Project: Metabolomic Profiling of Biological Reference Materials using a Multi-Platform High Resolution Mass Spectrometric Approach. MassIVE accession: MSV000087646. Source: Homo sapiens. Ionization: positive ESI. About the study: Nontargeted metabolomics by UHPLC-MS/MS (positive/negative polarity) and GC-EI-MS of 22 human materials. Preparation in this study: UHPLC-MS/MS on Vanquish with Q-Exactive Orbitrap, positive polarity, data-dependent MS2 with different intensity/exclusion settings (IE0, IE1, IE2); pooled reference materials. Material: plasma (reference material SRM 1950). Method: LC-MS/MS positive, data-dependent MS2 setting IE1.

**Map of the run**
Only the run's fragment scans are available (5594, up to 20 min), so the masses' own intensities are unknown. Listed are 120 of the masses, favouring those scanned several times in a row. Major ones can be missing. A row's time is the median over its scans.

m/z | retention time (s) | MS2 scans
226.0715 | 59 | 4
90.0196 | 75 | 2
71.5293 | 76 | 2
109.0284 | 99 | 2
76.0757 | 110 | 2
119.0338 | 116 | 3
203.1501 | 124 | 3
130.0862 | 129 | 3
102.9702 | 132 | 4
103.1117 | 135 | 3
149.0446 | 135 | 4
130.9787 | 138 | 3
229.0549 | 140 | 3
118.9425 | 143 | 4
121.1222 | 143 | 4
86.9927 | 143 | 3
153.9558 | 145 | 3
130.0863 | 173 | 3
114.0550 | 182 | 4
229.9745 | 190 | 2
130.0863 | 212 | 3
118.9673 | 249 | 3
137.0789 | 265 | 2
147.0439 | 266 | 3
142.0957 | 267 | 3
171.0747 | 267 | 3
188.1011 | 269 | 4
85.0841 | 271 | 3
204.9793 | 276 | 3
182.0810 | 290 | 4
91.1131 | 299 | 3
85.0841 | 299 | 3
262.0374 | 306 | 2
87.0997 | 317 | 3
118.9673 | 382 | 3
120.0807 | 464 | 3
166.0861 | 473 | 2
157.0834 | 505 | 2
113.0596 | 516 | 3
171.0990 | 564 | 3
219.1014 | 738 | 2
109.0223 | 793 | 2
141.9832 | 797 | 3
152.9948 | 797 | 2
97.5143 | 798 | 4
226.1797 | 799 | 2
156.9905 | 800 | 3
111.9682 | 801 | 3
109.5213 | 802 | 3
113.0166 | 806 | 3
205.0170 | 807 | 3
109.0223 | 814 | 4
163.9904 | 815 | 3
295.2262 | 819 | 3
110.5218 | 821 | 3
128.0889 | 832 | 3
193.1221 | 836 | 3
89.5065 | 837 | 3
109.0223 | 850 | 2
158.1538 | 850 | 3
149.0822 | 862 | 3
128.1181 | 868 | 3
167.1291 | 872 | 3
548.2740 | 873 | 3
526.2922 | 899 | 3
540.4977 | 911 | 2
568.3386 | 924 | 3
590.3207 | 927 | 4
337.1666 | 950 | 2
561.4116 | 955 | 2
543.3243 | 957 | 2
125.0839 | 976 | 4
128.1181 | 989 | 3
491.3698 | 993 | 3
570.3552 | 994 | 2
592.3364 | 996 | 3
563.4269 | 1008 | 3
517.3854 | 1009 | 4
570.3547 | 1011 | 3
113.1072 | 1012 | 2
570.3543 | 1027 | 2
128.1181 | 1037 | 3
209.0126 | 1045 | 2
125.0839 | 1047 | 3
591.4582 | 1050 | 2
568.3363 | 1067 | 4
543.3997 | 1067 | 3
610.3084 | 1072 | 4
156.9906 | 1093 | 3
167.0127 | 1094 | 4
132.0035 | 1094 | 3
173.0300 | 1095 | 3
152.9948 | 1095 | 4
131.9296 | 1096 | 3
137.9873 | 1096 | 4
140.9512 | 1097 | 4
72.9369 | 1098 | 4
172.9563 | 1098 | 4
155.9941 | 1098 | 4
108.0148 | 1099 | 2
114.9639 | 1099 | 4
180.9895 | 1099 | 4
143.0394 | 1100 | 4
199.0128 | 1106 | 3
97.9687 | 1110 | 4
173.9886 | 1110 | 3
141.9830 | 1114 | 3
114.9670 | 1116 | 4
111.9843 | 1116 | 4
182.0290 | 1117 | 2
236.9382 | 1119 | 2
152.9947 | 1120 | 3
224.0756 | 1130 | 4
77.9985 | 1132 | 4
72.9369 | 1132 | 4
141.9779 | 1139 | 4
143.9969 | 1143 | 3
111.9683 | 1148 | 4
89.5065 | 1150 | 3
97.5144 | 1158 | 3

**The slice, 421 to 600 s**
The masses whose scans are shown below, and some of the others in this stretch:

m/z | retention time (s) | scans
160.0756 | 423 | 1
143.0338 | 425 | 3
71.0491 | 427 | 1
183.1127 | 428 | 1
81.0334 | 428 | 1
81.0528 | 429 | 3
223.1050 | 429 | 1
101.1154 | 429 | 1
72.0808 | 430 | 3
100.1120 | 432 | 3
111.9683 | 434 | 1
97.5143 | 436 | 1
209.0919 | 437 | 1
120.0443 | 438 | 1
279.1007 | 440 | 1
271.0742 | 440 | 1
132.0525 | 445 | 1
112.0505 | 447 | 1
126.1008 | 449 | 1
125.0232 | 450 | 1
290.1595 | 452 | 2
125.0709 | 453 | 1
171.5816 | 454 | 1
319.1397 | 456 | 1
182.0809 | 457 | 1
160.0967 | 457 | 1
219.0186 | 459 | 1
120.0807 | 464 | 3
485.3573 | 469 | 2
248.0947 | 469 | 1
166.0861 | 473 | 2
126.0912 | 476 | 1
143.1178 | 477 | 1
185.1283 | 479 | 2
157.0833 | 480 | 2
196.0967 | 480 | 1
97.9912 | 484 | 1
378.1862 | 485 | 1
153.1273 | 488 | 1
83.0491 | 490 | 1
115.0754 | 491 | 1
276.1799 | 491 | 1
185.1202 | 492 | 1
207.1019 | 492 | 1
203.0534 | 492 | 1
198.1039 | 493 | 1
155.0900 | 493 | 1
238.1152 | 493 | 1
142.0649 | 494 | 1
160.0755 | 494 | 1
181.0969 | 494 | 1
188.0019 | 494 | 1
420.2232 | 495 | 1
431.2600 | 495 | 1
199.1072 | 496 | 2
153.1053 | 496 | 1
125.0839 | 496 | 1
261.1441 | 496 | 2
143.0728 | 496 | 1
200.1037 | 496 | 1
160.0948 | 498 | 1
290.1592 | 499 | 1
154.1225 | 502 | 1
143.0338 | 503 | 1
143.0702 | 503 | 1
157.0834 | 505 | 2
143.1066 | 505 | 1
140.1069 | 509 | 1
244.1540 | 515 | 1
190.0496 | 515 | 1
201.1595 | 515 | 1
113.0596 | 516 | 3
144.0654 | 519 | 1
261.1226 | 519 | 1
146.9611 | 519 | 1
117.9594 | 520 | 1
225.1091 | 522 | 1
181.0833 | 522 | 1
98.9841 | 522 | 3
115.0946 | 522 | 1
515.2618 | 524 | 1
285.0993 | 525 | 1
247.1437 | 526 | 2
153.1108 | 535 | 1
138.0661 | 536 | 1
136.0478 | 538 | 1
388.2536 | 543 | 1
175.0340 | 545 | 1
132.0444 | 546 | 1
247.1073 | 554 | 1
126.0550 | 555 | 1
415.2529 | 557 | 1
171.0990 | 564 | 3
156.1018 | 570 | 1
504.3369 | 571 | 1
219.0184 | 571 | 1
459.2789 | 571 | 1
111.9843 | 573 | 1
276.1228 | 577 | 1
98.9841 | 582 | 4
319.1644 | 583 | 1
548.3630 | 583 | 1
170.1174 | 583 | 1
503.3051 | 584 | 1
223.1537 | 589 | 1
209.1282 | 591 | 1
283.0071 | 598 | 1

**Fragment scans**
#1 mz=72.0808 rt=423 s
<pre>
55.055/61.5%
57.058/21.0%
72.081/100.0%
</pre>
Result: C4H10N+; most likely C4H9N as [M+H]+. No structure assigned. (p = 0.92).
Assigned peaks:
55.055: C4H7+ (NH3 lost)
72.081: C4H10N+ precursor
Chance of each structure:
Pyrrolidine, C1CCNC1 as [M+H]+ (0.38)
1-amino-2-methylpropan-2-ol, CC(C)(O)CN as [M+H-H2O]+ (0.05)
something else (0.57)

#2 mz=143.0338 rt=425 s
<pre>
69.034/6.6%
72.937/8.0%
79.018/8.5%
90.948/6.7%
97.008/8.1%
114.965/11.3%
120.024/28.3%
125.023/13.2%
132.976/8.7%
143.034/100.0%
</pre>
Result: C6H7O4+; most likely C6H6O4 as [M+H]+. No structure assigned.

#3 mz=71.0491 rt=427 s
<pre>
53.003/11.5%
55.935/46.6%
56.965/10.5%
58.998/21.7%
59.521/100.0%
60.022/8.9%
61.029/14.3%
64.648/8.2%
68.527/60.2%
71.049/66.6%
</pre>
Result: Best ion formula, uncertain: C4H7O+. This scan alone may not settle the call. Much of the strong signal is not assigned to this ion.

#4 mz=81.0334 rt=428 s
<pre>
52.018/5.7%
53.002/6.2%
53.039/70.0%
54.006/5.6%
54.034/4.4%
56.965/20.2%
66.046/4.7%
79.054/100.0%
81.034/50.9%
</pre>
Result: Ion formula C5H5O+; adduct and structure open.

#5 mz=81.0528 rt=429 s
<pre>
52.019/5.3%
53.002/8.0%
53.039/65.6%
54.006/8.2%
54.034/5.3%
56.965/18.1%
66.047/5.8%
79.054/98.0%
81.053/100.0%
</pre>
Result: No formula scored well. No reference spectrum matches.

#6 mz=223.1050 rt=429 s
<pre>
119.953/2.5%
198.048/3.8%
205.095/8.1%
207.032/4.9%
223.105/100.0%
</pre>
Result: Best ion formula, uncertain: C9H16N2NaO3+.

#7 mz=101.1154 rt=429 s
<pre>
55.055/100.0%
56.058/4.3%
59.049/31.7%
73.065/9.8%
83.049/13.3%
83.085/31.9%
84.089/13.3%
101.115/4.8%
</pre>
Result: Ion formula C6H14N+; adduct and structure open. (p = 0.94) Likely class: Organonitrogen compounds. What was isolated is the M+1 isotope of that ion.

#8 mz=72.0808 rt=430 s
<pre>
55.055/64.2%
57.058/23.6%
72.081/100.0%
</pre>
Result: Ion formula C4H10N+; adduct and structure open. Possibly formed in the source. (p = 1.00).
Assigned peaks:
55.055: C4H7+ (NH3 lost)
72.081: C4H10N+ precursor

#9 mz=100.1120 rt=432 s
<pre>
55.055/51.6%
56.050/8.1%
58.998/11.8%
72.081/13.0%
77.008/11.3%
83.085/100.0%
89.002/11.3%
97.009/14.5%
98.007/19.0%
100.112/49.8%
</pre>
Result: [M+H]+ of C6H13N; best candidate, uncertain: Cyclohexylamine, NC1CCCCC1. (p = 0.58). Likely class: Organonitrogen compounds.
Assigned peaks:
55.055: C4H7+ (C2H7N lost)
56.050: C3H6N+ (C3H8 lost)
72.081: C4H10N+ (C2H4 lost)
83.085: C6H11+ (NH3 lost)
100.112: C6H14N+ precursor
Chance of each structure for C6H13N [M+H]+:
Cyclohexylamine, NC1CCCCC1 (0.58)
something else (0.42)

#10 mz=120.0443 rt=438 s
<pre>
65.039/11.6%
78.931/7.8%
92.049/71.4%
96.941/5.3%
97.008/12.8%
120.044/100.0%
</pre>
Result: [M+H-H2O]+ of C7H7NO2; best candidate, uncertain: 2-Aminobenzoic acid, Nc1ccccc1C(=O)O. This scan alone may not settle the call. (p = 0.63).
Assigned peaks:
65.039: C5H5+ (C2HNO lost)
92.049: C6H6N+ (CO lost)
120.044: C7H6NO+ precursor
Chance of each structure for C7H7NO2 [M+H-H2O]+:
2-Aminobenzoic acid, Nc1ccccc1C(=O)O (0.63)
4-aminobenzoic acid, Nc1ccc(C(=O)O)cc1 (0.03)
something else (0.34)

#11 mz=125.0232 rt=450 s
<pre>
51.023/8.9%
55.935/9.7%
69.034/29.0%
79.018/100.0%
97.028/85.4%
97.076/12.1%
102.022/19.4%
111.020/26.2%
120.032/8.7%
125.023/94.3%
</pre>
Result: C6H5O3+; most likely C6H4O3 as [M+H]+. No structure assigned. This scan alone may not settle the call. (p = 0.70).
Assigned peaks:
51.023: C4H3+ (C2H2O3 lost)
69.034: C4H5O+ (C2O2 lost)
79.018: C5H3O+ (CH2O2 lost)
97.028: C5H5O2+ (CO lost)
125.023: C6H5O3+ precursor
Chance of each structure for C6H4O3 [M+H]+:
2,5-Furandicarboxaldehyde, O=Cc1ccc(C=O)o1 (0.11)
6-oxopyran-3-carbaldehyde, O=Cc1ccc(=O)oc1 (0.03)
2-(5-oxofuran-2-ylidene)acetaldehyde, O=CC=C1C=CC(=O)O1 (0.03)
7,8-dioxabicyclo[4.2.0]octa-1,3,5-trien-2-ol, Oc1cccc2ooc12 (0.03)
something else (0.80)

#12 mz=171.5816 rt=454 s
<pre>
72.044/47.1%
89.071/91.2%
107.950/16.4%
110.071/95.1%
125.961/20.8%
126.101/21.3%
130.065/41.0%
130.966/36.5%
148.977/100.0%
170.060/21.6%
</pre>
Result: No formula scored well. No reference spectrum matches.

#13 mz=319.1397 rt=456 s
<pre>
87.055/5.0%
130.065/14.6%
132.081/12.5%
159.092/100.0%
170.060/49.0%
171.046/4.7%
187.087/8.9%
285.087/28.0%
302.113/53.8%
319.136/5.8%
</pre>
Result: [M+H]+ of C15H18N4O4; probably Trp-Asn, NC(=O)CC(NC(=O)C(N)Cc1c[nH]c2ccccc12)C(=O)O or a near isomer. (p = 0.78). Likely class: Carboxylic acids and derivatives.
Assigned peaks:
87.055: C3H7N2O+
130.065: C9H8N+
132.081: C9H10N+
159.092: C10H11N2+
170.060: C11H8NO+
187.087: C11H11N2O+
302.113: C15H16N3O4+ (NH3 lost)

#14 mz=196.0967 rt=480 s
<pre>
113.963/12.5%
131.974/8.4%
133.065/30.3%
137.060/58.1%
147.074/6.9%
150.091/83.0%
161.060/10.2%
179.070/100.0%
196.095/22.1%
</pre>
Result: C10H14NO3+; most likely C10H13NO3 as [M+H]+. No structure assigned. (p = 0.91).
Assigned peaks:
133.065: C9H9O+ (CH5NO2 lost)
137.060: C8H9O2+ (C2H5NO lost)
150.091: C9H12NO+ (CH2O2 lost)
161.060: C10H9O2+ (H2O + NH3 lost)
179.070: C10H11O3+ (NH3 lost)
196.095: C10H14NO3+ precursor
Chance of each structure for C10H13NO3 [M+H]+:
2-amino-3-(4-methoxyphenyl)propanoic acid, COc1ccc(CC(N)C(=O)O)cc1 (0.15)
something else (0.85)

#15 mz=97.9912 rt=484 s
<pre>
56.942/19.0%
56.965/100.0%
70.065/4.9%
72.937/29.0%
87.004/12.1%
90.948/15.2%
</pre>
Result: Likely inorganic or metal-containing ion. (p = 0.80)

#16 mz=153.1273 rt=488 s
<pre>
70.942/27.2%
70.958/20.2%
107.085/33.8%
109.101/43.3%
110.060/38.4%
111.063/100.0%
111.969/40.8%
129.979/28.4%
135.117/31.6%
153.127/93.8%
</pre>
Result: Ion formula C10H17O+; adduct and structure open.

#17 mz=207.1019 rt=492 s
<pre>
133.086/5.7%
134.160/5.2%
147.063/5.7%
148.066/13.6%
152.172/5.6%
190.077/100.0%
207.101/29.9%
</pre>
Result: Best ion formula, uncertain: C12H15O3+. This scan alone may not settle the call.

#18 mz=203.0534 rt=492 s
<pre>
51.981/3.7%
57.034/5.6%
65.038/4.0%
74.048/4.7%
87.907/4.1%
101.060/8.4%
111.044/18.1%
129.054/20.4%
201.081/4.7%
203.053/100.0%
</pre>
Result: By mass alone: 129.054 C6H9O3+, 111.044 C6H7O2+, 101.060 C5H9O2+, 57.034 C3H5O+. No formula scored well. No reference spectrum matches.

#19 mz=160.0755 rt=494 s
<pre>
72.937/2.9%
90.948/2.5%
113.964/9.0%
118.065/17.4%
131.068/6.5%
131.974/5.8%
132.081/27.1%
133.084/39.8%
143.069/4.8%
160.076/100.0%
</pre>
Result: Likely Indole-3-acetaldehyde, O=CCc1c[nH]c2ccccc12 (C10H9NO, [M+H]+).

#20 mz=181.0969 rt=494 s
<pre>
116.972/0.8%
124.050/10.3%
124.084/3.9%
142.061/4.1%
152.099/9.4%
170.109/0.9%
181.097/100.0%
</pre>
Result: Best ion formula, uncertain: C9H13N2O2+. This scan alone may not settle the call.

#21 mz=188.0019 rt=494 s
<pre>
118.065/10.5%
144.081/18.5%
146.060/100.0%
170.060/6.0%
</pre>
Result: No formula scored well. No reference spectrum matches.

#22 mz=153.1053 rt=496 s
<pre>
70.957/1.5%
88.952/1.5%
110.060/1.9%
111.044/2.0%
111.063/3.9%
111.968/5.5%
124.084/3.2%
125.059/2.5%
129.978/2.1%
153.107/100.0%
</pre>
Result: No formula scored well. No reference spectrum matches.

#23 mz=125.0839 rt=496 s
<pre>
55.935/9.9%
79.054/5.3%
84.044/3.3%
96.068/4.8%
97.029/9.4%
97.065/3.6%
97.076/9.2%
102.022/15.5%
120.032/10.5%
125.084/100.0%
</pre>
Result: By mass alone: 97.065 C6H9O+, 84.044 C4H6NO+, 79.054 C6H7+. No formula scored well. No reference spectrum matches.

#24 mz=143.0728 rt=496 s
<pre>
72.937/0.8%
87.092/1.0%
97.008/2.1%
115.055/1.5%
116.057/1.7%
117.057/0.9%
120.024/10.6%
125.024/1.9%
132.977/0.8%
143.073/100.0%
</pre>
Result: By mass alone: 115.055 C9H7+. No formula scored well. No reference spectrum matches.

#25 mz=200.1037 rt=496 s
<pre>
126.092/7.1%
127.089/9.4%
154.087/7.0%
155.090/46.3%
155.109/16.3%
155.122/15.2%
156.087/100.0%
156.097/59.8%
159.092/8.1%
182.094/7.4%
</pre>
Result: By mass alone: 159.092 C10H11N2+, 154.087 C8H12NO2+. No formula scored well. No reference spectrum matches.

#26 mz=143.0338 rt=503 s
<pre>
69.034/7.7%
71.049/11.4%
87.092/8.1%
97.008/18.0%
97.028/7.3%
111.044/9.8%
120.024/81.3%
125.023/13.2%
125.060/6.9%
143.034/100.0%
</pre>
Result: C6H7O4+; most likely C6H6O4 as [M+H]+. No structure assigned.

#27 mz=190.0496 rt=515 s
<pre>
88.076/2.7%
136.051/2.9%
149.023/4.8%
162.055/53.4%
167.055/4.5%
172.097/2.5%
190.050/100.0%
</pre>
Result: Best ion formula, uncertain: C10H8NO3+. (p = 0.73).
Assigned peaks:
149.023: C8H5O3+ (C2H3N lost)
162.055: C9H8NO2+ (CO lost)
190.050: C10H8NO3+ precursor

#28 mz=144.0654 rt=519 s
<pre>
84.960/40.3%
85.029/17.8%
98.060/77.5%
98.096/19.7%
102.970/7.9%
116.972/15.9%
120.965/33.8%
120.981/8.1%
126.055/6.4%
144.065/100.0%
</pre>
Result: Ion formula C6H10NO3+; adduct and structure open.

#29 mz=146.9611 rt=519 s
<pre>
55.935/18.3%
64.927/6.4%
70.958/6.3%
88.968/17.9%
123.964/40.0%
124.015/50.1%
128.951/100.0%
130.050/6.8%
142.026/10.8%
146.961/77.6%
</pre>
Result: Precursor loses H2O to 128.951. No formula scored well. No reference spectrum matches.

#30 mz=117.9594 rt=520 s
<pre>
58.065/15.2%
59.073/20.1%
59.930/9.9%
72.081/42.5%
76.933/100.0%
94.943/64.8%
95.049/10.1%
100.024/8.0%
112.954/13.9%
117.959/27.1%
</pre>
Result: Likely inorganic or metal-containing ion. (p = 0.80)

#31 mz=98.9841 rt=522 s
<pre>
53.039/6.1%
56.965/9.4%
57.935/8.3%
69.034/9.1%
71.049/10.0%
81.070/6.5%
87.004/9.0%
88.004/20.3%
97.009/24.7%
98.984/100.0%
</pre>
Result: Best ion formula, uncertain: H4O4P+. Possibly formed in the source.

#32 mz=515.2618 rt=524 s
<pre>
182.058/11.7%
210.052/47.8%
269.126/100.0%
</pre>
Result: Best ion formula, uncertain: C28H36N4NaO4+. (p = 0.53).
Assigned peaks:
182.058: C10H9NNaO+
210.052: C11H9NNaO2+
269.126: C14H18N2NaO2+

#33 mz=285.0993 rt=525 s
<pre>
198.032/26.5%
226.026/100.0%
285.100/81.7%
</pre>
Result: Best ion formula, uncertain: C14H18KN2O2+. Another ion of the same compound would help confirm this. (p = 0.90).
Assigned peaks:
198.032: C10H9KNO+ (C4H9NO lost)
226.026: C11H9KNO2+ (C3H9N lost)
285.100: C14H18KN2O2+ precursor

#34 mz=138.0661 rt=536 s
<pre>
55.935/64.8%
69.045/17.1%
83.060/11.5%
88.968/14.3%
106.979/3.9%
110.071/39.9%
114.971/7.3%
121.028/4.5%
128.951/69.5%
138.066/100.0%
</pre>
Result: Ion formula C6H8N3O+; adduct and structure open. This scan alone may not settle the call.

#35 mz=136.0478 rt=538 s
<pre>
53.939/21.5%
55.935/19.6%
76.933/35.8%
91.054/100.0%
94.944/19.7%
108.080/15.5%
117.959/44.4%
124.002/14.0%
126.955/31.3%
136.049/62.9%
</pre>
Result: No formula scored well. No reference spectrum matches.

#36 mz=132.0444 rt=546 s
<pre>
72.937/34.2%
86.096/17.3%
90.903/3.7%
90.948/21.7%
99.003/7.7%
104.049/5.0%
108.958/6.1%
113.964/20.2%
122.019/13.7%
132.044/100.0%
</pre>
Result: Best ion formula, uncertain: C8H6NO+. Possibly formed in the source.

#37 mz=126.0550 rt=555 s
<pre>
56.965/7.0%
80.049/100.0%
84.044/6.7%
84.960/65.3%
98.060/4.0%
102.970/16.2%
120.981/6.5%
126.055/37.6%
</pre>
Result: C6H8NO2+; most likely C6H7NO2 as [M+H]+. No structure assigned. (p = 0.71).
Assigned peaks:
80.049: C5H6N+ (CH2O2 lost)
84.044: C4H6NO+ (C2H2O lost)
98.060: C5H8NO+ (CO lost)
126.055: C6H8NO2+ precursor

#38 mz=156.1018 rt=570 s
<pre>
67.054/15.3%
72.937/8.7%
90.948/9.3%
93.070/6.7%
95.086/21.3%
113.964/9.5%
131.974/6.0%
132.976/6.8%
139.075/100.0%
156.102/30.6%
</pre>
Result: Ion formula C8H14NO2+; adduct and structure open. This scan alone may not settle the call. (p = 0.96).
Assigned peaks:
67.054: C5H7+ (C3H7NO2 lost)
93.070: C7H9+ (CH5NO2 lost)
95.086: C7H11+ (CH3NO2 lost)
139.075: C8H11O2+ (NH3 lost)
156.102: C8H14NO2+ precursor

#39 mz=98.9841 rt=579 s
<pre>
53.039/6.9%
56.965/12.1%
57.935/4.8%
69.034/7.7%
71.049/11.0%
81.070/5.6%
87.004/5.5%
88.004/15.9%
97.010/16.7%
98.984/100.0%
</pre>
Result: No formula scored well. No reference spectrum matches.

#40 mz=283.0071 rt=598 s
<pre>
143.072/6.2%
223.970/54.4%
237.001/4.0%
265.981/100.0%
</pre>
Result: Tentatively 5-Bromo-tryptophan, NC(Cc1c[nH]c2ccc(Br)cc12)C(=O)O or a related isomer (C11H11BrN2O2, [M+H]+). (p = 0.51). Likely class: Indoles and derivatives.
Assigned peaks:
223.970: C9H7BrNO+ (C2H5NO lost)
265.981: C11H9BrNO2+ (NH3 lost)
Chance of each structure for C11H11BrN2O2 [M+H]+:
5-Bromo-tryptophan, NC(Cc1c[nH]c2ccc(Br)cc12)C(=O)O (0.22)
2-amino-3-(6-bromo-1H-indol-3-yl)propanoic acid, NC(Cc1c[nH]c2cc(Br)ccc12)C(=O)O (0.18)
something else (0.60)

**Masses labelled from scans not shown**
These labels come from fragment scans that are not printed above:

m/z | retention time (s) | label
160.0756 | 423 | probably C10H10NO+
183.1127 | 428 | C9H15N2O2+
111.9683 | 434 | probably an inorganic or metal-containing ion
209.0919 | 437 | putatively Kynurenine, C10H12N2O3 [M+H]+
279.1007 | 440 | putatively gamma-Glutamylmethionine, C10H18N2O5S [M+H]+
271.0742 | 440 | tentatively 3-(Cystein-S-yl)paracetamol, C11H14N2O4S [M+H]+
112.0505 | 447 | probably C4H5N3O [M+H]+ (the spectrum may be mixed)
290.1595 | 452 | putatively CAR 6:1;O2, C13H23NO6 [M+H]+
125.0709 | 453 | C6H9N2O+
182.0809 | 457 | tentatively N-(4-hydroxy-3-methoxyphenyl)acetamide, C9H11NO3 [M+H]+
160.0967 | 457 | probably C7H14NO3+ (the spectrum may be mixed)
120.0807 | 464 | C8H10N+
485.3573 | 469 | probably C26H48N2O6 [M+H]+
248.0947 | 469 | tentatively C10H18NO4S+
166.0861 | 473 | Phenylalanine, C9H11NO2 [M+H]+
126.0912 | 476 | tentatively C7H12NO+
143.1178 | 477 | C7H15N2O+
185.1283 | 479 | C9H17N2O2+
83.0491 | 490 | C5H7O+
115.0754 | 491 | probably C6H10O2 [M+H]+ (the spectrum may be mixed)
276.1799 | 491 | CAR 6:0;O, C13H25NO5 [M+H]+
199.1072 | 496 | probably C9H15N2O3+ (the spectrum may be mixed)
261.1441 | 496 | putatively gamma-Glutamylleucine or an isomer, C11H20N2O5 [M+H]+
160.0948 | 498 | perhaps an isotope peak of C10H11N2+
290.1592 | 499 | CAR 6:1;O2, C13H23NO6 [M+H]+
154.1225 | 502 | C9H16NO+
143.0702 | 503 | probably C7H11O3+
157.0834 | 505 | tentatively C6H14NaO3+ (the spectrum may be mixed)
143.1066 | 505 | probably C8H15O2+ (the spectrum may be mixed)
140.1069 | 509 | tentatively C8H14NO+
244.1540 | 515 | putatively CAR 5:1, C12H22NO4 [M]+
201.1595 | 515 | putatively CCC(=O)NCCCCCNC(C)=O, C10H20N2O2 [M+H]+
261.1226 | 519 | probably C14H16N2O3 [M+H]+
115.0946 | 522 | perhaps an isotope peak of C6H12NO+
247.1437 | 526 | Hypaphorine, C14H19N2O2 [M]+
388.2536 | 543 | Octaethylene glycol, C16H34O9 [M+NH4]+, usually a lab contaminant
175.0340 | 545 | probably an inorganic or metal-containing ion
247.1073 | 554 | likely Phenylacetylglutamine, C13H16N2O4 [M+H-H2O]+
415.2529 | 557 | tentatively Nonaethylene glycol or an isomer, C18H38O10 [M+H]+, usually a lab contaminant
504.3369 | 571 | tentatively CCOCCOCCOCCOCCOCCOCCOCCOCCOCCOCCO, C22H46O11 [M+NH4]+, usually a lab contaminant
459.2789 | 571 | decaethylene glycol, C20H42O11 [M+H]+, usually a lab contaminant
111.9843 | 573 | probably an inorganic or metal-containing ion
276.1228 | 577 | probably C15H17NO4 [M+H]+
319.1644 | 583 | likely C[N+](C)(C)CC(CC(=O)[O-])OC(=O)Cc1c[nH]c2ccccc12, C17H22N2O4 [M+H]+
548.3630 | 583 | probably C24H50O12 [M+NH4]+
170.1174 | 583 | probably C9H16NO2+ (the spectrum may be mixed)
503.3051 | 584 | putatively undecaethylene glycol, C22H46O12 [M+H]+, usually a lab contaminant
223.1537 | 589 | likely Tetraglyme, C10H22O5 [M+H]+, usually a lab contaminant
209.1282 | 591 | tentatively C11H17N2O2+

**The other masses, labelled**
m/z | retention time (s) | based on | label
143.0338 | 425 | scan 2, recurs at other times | probably C6H6O4 [M+H]+ (perhaps background, or a peak's tail)
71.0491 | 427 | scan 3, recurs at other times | tentatively C4H7O+ (the spectrum may be mixed) (perhaps background, or a peak's tail)
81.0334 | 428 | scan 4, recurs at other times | probably C5H5O+ (perhaps background, or a peak's tail)
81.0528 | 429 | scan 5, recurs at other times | no label (perhaps background, or a peak's tail)
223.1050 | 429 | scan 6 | tentatively C9H16N2NaO3+
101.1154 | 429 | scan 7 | perhaps an isotope peak of C6H14N+
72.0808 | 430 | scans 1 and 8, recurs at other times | probably C4H9N [M+H]+ (perhaps background, or a peak's tail)
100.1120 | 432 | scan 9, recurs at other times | tentatively Cyclohexylamine, C6H13N [M+H]+, usually a lab contaminant (perhaps background, or a peak's tail)
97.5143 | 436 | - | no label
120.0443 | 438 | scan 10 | tentatively 2-Aminobenzoic acid, C7H7NO2 [M+H-H2O]+
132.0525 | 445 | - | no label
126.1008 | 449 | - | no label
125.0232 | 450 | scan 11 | probably C6H4O3 [M+H]+
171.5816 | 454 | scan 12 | no label
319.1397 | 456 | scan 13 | likely Trp-Asn or an isomer, C15H18N4O4 [M+H]+
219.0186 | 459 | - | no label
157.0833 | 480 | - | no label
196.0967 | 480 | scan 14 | probably C10H13NO3 [M+H]+
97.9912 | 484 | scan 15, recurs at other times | probably an inorganic or metal-containing ion (perhaps background, or a peak's tail)
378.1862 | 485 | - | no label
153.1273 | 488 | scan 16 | probably C10H17O+
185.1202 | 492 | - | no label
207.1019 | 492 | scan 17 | tentatively C12H15O3+
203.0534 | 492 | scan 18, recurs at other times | no label (perhaps background, or a peak's tail)
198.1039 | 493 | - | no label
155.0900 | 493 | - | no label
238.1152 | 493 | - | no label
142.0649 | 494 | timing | probably [M+H-H2O]+ of the molecule that gives 160.0755 (likely Indole-3-acetaldehyde)
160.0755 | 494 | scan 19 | likely Indole-3-acetaldehyde, C10H9NO [M+H]+
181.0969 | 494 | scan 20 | tentatively C9H13N2O2+
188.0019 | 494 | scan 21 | no label
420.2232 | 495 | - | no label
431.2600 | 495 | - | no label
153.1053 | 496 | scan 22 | no label
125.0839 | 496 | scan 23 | no label
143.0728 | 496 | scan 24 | no label
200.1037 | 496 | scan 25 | no label
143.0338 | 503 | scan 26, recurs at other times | probably C6H6O4 [M+H]+ (perhaps background, or a peak's tail)
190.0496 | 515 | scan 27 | tentatively C10H8NO3+
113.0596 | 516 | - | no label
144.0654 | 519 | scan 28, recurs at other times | probably C6H10NO3+ (perhaps background, or a peak's tail)
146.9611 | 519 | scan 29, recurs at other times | no label (perhaps background, or a peak's tail)
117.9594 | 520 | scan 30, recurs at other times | probably an inorganic or metal-containing ion (perhaps background, or a peak's tail)
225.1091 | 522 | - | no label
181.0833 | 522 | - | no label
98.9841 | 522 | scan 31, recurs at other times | tentatively H4O4P+ (perhaps background, or a peak's tail)
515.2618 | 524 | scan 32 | tentatively C28H36N4NaO4+
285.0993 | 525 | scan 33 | tentatively C14H18KN2O2+
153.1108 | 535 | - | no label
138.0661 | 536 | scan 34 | probably C6H8N3O+
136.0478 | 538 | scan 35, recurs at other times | no label (perhaps background, or a peak's tail)
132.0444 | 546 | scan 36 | tentatively C8H6NO+
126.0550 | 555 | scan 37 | probably C6H7NO2 [M+H]+
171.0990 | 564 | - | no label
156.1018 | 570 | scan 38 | probably C8H14NO2+
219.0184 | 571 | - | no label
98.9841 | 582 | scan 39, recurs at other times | no label (perhaps background, or a peak's tail)
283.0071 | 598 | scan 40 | tentatively 5-Bromo-tryptophan or an isomer, C11H11BrN2O2 [M+H]+

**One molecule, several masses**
- At 494 s, 2 masses probably come from one molecule, likely Indole-3-acetaldehyde (C10H9NO): 160.0755 [M+H]+ and 142.0649 [M+H-H2O]+.